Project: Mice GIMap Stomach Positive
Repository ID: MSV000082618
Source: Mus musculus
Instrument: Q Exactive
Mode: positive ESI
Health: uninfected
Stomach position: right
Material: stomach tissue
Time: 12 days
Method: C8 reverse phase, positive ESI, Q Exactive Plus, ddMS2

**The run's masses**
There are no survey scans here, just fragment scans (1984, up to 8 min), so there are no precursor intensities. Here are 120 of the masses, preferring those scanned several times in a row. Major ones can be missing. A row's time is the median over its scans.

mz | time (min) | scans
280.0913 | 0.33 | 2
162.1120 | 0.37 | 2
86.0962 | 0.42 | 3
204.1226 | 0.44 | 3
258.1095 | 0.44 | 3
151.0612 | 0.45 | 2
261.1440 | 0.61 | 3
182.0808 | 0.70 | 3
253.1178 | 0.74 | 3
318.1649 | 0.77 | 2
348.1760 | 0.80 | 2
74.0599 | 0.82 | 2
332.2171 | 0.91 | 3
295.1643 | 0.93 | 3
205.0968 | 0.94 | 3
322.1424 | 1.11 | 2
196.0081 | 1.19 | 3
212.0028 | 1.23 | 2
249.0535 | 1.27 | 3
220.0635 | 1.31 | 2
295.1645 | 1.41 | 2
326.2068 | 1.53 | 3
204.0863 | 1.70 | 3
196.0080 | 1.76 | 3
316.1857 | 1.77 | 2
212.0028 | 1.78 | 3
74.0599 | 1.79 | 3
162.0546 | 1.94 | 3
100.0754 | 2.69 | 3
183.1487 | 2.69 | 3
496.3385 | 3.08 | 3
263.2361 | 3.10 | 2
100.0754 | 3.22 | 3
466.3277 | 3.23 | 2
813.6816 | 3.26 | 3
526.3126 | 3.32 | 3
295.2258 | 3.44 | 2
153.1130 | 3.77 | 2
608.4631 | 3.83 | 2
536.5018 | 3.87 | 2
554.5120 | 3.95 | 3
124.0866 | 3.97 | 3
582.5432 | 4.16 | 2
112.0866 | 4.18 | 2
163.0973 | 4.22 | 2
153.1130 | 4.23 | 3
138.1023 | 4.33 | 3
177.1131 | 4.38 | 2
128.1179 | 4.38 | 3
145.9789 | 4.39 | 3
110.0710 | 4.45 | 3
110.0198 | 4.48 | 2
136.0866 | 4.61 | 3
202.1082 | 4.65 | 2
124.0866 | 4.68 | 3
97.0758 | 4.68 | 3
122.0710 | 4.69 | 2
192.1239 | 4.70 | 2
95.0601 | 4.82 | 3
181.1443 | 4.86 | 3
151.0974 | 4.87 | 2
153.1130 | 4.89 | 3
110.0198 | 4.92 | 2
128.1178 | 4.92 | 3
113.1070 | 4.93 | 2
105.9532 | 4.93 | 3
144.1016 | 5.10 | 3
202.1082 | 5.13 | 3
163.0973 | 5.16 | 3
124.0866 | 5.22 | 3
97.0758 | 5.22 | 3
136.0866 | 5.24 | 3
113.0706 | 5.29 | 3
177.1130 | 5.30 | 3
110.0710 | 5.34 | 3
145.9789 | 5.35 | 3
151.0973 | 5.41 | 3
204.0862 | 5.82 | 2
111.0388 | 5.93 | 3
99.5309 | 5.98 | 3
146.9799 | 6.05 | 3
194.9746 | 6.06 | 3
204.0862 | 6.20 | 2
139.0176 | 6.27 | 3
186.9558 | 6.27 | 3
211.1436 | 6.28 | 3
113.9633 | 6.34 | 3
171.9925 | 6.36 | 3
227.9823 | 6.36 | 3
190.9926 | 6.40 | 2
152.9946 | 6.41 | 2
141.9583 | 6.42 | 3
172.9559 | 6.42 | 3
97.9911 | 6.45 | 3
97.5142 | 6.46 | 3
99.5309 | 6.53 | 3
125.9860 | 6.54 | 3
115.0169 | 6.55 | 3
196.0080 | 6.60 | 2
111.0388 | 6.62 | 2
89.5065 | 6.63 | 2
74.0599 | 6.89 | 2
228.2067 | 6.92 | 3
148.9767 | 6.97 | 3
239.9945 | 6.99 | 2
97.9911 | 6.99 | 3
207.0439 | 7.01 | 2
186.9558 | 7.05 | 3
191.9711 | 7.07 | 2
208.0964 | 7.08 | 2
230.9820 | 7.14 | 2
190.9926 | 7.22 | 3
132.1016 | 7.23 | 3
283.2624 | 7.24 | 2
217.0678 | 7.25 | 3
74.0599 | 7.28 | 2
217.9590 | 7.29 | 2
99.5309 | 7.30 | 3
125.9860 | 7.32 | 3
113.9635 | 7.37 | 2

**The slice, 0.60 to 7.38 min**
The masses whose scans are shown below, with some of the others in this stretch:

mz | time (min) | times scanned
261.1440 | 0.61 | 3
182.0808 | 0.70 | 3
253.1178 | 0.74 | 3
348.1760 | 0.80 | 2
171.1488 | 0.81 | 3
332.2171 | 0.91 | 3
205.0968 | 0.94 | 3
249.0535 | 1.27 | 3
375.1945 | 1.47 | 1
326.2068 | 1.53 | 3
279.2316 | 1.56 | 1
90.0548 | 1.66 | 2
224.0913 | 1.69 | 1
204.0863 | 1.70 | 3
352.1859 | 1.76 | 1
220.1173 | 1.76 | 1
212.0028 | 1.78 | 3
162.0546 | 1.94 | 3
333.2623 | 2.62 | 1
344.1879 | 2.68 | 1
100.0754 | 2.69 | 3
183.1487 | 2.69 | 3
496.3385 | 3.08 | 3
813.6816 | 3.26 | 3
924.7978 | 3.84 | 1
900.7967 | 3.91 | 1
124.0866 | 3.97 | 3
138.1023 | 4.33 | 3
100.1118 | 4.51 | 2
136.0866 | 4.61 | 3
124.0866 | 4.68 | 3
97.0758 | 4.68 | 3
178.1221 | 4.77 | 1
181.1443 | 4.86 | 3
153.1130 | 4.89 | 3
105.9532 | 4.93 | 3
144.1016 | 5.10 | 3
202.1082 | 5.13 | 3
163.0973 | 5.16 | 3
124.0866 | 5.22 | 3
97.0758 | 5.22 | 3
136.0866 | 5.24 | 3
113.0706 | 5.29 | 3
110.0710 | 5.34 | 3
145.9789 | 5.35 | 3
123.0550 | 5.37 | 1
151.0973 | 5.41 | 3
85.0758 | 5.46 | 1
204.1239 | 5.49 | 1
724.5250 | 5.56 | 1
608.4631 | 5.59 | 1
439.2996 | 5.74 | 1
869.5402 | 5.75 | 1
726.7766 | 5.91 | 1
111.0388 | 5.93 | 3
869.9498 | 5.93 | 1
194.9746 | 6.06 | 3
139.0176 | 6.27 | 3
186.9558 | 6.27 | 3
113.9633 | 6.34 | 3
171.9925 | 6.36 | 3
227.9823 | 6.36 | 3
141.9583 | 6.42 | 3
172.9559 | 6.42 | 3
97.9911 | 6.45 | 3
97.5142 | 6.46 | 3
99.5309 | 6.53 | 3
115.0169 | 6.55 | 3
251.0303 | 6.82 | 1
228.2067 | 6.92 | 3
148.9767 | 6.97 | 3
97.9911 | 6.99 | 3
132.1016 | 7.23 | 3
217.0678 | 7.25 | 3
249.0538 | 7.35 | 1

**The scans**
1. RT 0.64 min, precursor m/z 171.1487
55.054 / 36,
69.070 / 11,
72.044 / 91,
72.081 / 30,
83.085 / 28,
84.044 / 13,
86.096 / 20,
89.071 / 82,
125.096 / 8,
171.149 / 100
Ion C9H19N2O+, likely [M+H]+ of C9H18N2O; structure open.
Ranked candidates for C9H18N2O [M+H]+:
- 36% 3-Cyclohexyl-1,1-dimethylurea, CN(C)C(=O)NC1CCCCC1
- 64% something else
Assigned peaks:
- m/z 55.054 C4H7+
- m/z 69.070 C5H9+
- m/z 72.044 C3H6NO+ (loss of C6H13N)
- m/z 72.081 C4H10N+ (loss of C5H9NO)
- m/z 83.085 C6H11+ (loss of C3H8N2O)
- m/z 84.044 C4H6NO+ (loss of C5H13N)
- m/z 86.096 C5H12N+ (loss of C4H7NO)
- m/z 89.071 C3H9N2O+ (loss of C6H10)
- m/z 125.096 C8H13O+ (loss of CH6N2)
- m/z 171.149 precursor

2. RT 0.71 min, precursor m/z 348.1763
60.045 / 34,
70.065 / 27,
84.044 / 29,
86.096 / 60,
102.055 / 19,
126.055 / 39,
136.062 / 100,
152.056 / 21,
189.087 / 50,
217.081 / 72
Ion formula C14H26N3O7+; adduct and structure open.
Assigned peaks:
- m/z 60.045 C2H6NO+
- m/z 70.065 C4H8N+
- m/z 84.044 C4H6NO+
- m/z 86.096 C5H12N+
- m/z 102.055 C4H8NO2+
- m/z 126.055 C6H8NO2+
- m/z 189.087 C7H13N2O4+
- m/z 217.081 C8H13N2O5+

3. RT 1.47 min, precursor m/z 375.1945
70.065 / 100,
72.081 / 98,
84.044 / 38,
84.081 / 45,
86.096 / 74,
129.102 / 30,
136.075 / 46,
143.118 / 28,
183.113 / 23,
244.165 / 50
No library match. No formula scored well. By mass alone: 143.118 C7H15N2O+, 136.075 C8H10NO+, 129.102 C6H13N2O+, 86.096 C5H12N+, 84.081 C5H10N+, 84.044 C4H6NO+, 72.081 C4H10N+, 70.065 C4H8N+. Often a marker: 136.075 (tyrosine immonium), 86.096 (leucine or isoleucine immonium), 84.081 (lysine or pipecolate immonium); isomers are possible.

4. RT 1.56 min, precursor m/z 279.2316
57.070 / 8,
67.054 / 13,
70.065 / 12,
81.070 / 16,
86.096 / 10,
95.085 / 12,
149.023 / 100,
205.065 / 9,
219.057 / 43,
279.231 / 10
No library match. No formula scored well. By mass alone: 95.085 C7H11+, 86.096 C5H12N+, 81.070 C6H9+, 70.065 C4H8N+, 67.054 C5H7+, 57.070 C4H9+.

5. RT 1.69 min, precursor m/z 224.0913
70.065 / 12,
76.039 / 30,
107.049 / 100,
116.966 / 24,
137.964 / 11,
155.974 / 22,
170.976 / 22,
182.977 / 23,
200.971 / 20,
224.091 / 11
[M+H]+ of C11H13NO4; best candidate, uncertain: 2-[3-(4-hydroxyphenyl)propanoylamino]acetic acid, O=C(O)CNC(=O)CCc1ccc(O)cc1.

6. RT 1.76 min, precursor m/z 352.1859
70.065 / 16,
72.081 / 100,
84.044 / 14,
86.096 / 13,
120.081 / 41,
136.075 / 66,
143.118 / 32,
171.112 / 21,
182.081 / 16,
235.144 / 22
[M+H]+ of C17H25N3O5; a weak lead is Val-Ala-Tyr, CC(NC(=O)C(N)C(C)C)C(=O)NC(Cc1ccc(O)cc1)C(=O)O or something close to it.
Ranked candidates for C17H25N3O5 [M+H]+:
- 36% Val-Ala-Tyr, CC(NC(=O)C(N)C(C)C)C(=O)NC(Cc1ccc(O)cc1)C(=O)O
- 3% Ala-Val-Tyr, CC(N)C(=O)NC(C(=O)NC(Cc1ccc(O)cc1)C(=O)O)C(C)C
- 61% something else
Assigned peaks:
- m/z 70.065 C4H8N+
- m/z 72.081 C4H10N+
- m/z 84.044 C4H6NO+
- m/z 86.096 C5H12N+
- m/z 120.081 C8H10N+
- m/z 136.075 C8H10NO+
- m/z 143.118 C7H15N2O+
- m/z 171.112 C8H15N2O2+
- m/z 182.081 C9H12NO3+
- m/z 235.144 C13H19N2O2+

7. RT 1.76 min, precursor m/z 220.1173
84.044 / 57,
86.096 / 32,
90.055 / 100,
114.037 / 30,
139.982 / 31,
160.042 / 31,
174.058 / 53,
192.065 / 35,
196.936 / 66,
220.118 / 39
[M+H]+ of C9H17NO5; a weak lead is pantothenic acid, CC(C)(CO)C(O)C(=O)NCCC(=O)O or something close to it.
Ranked candidates for C9H17NO5 [M+H]+:
- 49% pantothenic acid, CC(C)(CO)C(O)C(=O)NCCC(=O)O
- 3% 3-[(2,4-dihydroxy-4-methylpentanoyl)amino]propanoic acid, CC(C)(O)CC(O)C(=O)NCCC(=O)O
- 48% something else
Assigned peaks:
- m/z 84.044 C4H6NO+
- m/z 86.096 C5H12N+
- m/z 90.055 C3H8NO2+
- m/z 220.118 precursor

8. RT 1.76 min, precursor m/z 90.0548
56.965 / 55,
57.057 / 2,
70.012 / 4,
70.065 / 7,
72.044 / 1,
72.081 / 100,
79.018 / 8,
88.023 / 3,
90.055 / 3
Ion formula C3H8NO2+; adduct and structure open. May be an in-source fragment. Some main peaks are unassigned, so the spectrum may be mixed.

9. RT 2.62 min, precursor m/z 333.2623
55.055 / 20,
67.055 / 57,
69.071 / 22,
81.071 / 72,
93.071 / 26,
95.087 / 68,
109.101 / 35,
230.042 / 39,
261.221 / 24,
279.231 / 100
Tentative composition C18H37O5+. This ion alone may not settle the call.

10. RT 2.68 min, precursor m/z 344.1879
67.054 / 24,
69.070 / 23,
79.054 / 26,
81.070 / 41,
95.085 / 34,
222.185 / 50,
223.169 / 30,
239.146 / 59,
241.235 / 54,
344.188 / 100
Tentative composition C17H30NO4S+.
Assigned peaks:
- m/z 67.054 C5H7+
- m/z 69.070 C5H9+
- m/z 79.054 C6H7+
- m/z 81.070 C6H9+
- m/z 95.085 C7H11+
- m/z 222.185 C14H24NO+
- m/z 223.169 C14H23O2+
- m/z 239.146 C14H23OS+
- m/z 344.188 precursor

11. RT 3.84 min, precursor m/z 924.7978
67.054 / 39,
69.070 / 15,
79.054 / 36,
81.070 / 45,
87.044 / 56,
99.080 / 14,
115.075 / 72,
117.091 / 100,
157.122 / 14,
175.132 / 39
Tentative composition C59H106NO6+.
Assigned peaks:
- m/z 67.054 C5H7+
- m/z 69.070 C5H9+
- m/z 79.054 C6H7+
- m/z 81.070 C6H9+
- m/z 87.044 C4H7O2+
- m/z 99.080 C6H11O+
- m/z 115.075 C6H11O2+
- m/z 117.091 C6H13O2+
- m/z 157.122 C9H17O2+
- m/z 175.132 C9H19O3+

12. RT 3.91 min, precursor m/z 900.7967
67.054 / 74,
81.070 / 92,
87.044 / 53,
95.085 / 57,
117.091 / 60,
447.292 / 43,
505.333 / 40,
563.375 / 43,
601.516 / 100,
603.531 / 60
Tentative composition C57H106NO6+. Likely class: Glycerolipids.
Assigned peaks:
- m/z 67.054 C5H7+
- m/z 81.070 C6H9+
- m/z 87.044 C4H7O2+
- m/z 95.085 C7H11+
- m/z 117.091 C6H13O2+
- m/z 601.516 C39H69O4+

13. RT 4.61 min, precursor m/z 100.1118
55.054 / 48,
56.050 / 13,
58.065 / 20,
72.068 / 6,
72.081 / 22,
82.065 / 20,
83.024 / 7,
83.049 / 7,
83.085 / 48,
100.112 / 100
Ion C6H14N+, likely [M+H]+ of C6H13N; structure open.
Ranked candidates for C6H13N [M+H]+:
- 12% Cyclohexylamine, NC1CCCCC1
- 4% 2,2,3,3-tetramethylaziridine, CC1(C)NC1(C)C
- 84% something else
Assigned peaks:
- m/z 55.054 C4H7+ (loss of C2H7N)
- m/z 56.050 C3H6N+ (loss of C3H8)
- m/z 58.065 C3H8N+ (loss of C3H6)
- m/z 72.081 C4H10N+ (loss of C2H4)
- m/z 83.085 C6H11+ (loss of NH3)
- m/z 100.112 precursor

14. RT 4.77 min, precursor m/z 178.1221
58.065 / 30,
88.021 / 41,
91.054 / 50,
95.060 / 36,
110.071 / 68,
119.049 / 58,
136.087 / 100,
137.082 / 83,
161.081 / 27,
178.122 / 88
Tentative composition C11H16NO+. The call may need more than this one scan.

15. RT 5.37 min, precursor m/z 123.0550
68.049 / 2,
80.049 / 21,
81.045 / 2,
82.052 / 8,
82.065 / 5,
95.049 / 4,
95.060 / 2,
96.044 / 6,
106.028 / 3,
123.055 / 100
[M+H]+ of C6H6N2O; best candidate, uncertain: Nicotinamide, NC(=O)c1cccnc1. Likely class: Pyridines and derivatives.
Ranked candidates for C6H6N2O [M+H]+:
- 62% Nicotinamide, NC(=O)c1cccnc1
- 13% 1,3-dihydropyrrolo[1,2-b]pyrazol-2-one, O=C1Cc2cccn2N1
- 5% Isonicotinamide, NC(=O)c1ccncc1
- 4% 3-amino-4-iminocyclohexa-2,5-dien-1-one, N=C1C=CC(=O)C=C1N
- 16% something else
Assigned peaks:
- m/z 68.049 C4H6N+ (loss of C2HNO)
- m/z 80.049 C5H6N+ (loss of HNCO)
- m/z 81.045 C4H5N2+ (loss of C2H2O)
- m/z 95.060 C5H7N2+ (loss of CO)
- m/z 96.044 C5H6NO+ (loss of HCN)
- m/z 106.028 C6H4NO+ (loss of NH3)
- m/z 123.055 precursor

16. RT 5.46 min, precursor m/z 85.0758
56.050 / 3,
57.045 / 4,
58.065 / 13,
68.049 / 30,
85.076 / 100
Ion formula C4H9N2+; adduct and structure open.
Ranked candidates for C4H8N2 [M+H]+:
- 11% 4-aminobutanenitrile, N#CCCCN
- 4% 3,4-dihydro-2H-pyrrol-5-amine, NC1=NCCC1
- 85% something else
Assigned peaks:
- m/z 56.050 C3H6N+ (loss of CH3N)
- m/z 57.045 C2H5N2+ (loss of C2H4)
- m/z 58.065 C3H8N+ (loss of HCN)
- m/z 68.049 C4H6N+ (loss of NH3)
- m/z 85.076 precursor

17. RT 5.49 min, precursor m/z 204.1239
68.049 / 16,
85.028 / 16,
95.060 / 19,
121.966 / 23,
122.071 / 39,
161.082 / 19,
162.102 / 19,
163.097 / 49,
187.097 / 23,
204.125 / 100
Tentative composition C10H14N5+.
Assigned peaks:
- m/z 68.049 C4H6N+
- m/z 95.060 C5H7N2+
- m/z 122.071 C6H8N3+ (loss of C4H6N2)
- m/z 161.082 C8H9N4+ (loss of C2H5N)
- m/z 162.102 C9H12N3+ (loss of CH2N2)
- m/z 163.097 C8H11N4+ (loss of C2H3N)
- m/z 187.097 C10H11N4+ (loss of NH3)
- m/z 204.125 precursor

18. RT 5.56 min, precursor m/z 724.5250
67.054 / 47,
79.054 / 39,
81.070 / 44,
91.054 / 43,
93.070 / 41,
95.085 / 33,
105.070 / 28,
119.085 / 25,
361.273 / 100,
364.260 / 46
Ion formula C41H75NO7P+; adduct and structure open. Likely class: Glycerophospholipids.
Assigned peaks:
- m/z 67.054 C5H7+
- m/z 79.054 C6H7+
- m/z 81.070 C6H9+
- m/z 91.054 C7H7+
- m/z 93.070 C7H9+
- m/z 95.085 C7H11+
- m/z 105.070 C8H9+
- m/z 119.085 C9H11+
- m/z 361.273 C23H37O3+
- m/z 364.260 C18H39NO4P+

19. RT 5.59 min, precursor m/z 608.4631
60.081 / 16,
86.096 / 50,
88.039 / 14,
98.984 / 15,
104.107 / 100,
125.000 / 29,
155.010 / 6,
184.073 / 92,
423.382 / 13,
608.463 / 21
[M+H]+ of LPC 24:0, C32H66NO7P (rule-based lipid annotation).
Assigned peaks:
- m/z 60.081 C3H10N+
- m/z 86.096 C5H12N+
- m/z 88.039 C3H6NO2+
- m/z 98.984 H4O4P+
- m/z 104.107 C5H14NO+
- m/z 125.000 C2H6O4P+
- m/z 155.010 C3H8O5P+
- m/z 184.073 C5H15NO4P+
- m/z 423.382 C27H51O3+
- m/z 608.463 precursor

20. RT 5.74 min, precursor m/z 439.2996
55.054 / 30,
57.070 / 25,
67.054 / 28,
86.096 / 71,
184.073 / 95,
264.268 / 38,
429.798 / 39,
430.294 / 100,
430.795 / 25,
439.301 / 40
Ion formula C21H45NO6P+; adduct and structure open. Likely class: Glycerophospholipids. The selected precursor is its M+1 isotope peak.

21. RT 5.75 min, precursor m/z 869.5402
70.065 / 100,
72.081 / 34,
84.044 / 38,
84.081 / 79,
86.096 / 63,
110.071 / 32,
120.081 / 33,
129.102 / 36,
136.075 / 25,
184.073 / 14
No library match. No formula scored well. By mass alone: 136.075 C8H10NO+, 129.102 C6H13N2O+, 120.081 C8H10N+, 110.071 C5H8N3+, 86.096 C5H12N+, 84.081 C5H10N+, 84.044 C4H6NO+, 72.081 C4H10N+, 70.065 C4H8N+. Often a marker: 136.075 (tyrosine immonium), 120.081 (phenylalanine immonium), 110.071 (histidine immonium); isomers are possible.

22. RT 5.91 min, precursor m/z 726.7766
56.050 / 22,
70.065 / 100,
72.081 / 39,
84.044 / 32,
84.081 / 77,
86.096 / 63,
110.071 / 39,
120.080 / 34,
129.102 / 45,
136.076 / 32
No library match. No formula scored well. By mass alone: 136.076 C8H10NO+, 129.102 C6H13N2O+, 120.080 C8H10N+, 110.071 C5H8N3+, 86.096 C5H12N+, 84.081 C5H10N+, 84.044 C4H6NO+, 72.081 C4H10N+, 70.065 C4H8N+, 56.050 C3H6N+. Often a marker: 136.076 (tyrosine immonium), 120.080 (phenylalanine immonium), 110.071 (histidine immonium); isomers are possible.

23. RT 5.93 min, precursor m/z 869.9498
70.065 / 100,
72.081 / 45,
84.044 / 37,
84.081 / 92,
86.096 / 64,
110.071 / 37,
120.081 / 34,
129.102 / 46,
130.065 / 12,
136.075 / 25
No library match. No formula scored well. By mass alone: 136.075 C8H10NO+, 130.065 C9H8N+, 129.102 C6H13N2O+, 120.081 C8H10N+, 110.071 C5H8N3+, 86.096 C5H12N+, 84.081 C5H10N+, 84.044 C4H6NO+, 72.081 C4H10N+, 70.065 C4H8N+. Often a marker: 136.075 (tyrosine immonium), 120.081 (phenylalanine immonium), 110.071 (histidine immonium); isomers are possible.

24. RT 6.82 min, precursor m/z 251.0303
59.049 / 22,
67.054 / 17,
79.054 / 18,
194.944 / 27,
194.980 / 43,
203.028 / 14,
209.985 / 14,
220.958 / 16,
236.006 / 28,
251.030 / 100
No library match. No formula scored well. Neutral losses: CH4S to 203.028. By mass alone: 79.054 C6H7+, 67.054 C5H7+, 59.049 C3H7O+.

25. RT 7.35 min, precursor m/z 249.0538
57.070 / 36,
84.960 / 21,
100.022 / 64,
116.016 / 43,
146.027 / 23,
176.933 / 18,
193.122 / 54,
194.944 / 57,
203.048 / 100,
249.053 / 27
Ion C8H13N2O5S+, likely [M+H]+ of C8H12N2O5S; structure open. Likely class: Carboxylic acids and derivatives.
Ranked candidates for C8H12N2O5S [M+H]+:
- 8% CC1(C(=O)O)NC(C(=O)NCC(=O)O)CS1 (in silico)
- 6% O=C(O)CNC(=O)C1CSCC(C(=O)O)N1 (in silico)
- 86% something else
Assigned peaks:
- m/z 57.070 C4H9+
- m/z 100.022 C4H6NS+
- m/z 116.016 C4H6NOS+
- m/z 146.027 C5H8NO2S+
- m/z 203.048 C7H11N2O3S+ (loss of CH2O2)
- m/z 249.053 precursor

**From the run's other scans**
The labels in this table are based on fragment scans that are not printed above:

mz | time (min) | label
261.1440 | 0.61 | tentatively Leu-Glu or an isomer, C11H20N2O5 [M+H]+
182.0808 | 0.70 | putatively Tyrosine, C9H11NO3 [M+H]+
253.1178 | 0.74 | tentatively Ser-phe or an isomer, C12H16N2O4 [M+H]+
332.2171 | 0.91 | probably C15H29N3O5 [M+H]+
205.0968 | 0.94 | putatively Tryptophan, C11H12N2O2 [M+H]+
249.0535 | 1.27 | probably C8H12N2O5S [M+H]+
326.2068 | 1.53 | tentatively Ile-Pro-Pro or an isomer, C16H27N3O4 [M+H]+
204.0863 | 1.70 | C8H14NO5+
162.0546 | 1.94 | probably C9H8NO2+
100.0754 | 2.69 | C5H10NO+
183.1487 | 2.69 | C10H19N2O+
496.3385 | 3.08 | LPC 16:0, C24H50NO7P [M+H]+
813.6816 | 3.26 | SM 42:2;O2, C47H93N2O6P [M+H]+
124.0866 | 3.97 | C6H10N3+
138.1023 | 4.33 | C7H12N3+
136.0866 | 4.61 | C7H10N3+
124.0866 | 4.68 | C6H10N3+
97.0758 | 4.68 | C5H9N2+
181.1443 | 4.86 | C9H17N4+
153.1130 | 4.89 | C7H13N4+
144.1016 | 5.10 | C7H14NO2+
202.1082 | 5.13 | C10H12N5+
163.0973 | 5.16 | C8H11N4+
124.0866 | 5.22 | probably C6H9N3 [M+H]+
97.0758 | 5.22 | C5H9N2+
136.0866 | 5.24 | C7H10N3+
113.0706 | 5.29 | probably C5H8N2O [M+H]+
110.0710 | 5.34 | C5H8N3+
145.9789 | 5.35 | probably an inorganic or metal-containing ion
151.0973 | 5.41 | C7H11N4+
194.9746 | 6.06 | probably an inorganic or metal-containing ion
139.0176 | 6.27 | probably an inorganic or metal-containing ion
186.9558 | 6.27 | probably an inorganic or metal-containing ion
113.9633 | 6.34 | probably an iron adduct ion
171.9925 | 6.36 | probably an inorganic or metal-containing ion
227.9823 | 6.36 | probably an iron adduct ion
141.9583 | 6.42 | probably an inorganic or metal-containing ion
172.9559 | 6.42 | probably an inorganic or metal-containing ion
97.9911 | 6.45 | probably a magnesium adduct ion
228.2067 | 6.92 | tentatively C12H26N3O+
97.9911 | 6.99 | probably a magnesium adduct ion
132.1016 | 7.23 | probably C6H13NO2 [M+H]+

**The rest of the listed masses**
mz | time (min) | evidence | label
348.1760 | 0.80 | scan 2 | C14H26N3O7+
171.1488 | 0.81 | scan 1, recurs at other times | probably C9H18N2O [M+H]+ (perhaps background, or a peak's tail)
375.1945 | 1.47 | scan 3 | unlabelled
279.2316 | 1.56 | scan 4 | unlabelled
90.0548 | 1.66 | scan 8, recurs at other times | probably C3H8NO2+ (the spectrum may be mixed) (perhaps background, or a peak's tail)
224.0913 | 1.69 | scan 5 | tentatively 2-[3-(4-hydroxyphenyl)propanoylamino]acetic acid, C11H13NO4 [M+H]+
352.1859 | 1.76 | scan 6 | tentatively Val-Ala-Tyr or an isomer, C17H25N3O5 [M+H]+
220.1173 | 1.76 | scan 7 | tentatively pantothenic acid or an isomer, C9H17NO5 [M+H]+
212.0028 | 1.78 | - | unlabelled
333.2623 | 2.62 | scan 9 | tentatively C18H37O5+
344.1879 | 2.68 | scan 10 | tentatively C17H30NO4S+
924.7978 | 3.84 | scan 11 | tentatively C59H106NO6+
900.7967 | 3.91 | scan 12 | tentatively C57H106NO6+
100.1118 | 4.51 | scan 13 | probably C6H13N [M+H]+
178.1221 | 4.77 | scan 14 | tentatively C11H16NO+
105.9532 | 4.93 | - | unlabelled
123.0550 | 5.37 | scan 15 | tentatively Nicotinamide, C6H6N2O [M+H]+
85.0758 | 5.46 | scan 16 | C4H9N2+
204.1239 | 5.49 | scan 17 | tentatively C10H14N5+
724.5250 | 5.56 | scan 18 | C41H75NO7P+
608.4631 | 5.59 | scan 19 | LPC 24:0, C32H66NO7P [M+H]+
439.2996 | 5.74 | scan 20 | perhaps an isotope peak of C21H45NO6P+
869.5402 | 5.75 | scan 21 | unlabelled
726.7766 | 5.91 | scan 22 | unlabelled
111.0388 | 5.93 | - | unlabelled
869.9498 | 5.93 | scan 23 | unlabelled
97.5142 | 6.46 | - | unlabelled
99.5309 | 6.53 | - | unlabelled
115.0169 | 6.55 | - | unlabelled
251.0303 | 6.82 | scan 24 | unlabelled
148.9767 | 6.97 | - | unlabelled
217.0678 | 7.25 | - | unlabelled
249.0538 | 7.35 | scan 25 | probably C8H12N2O5S [M+H]+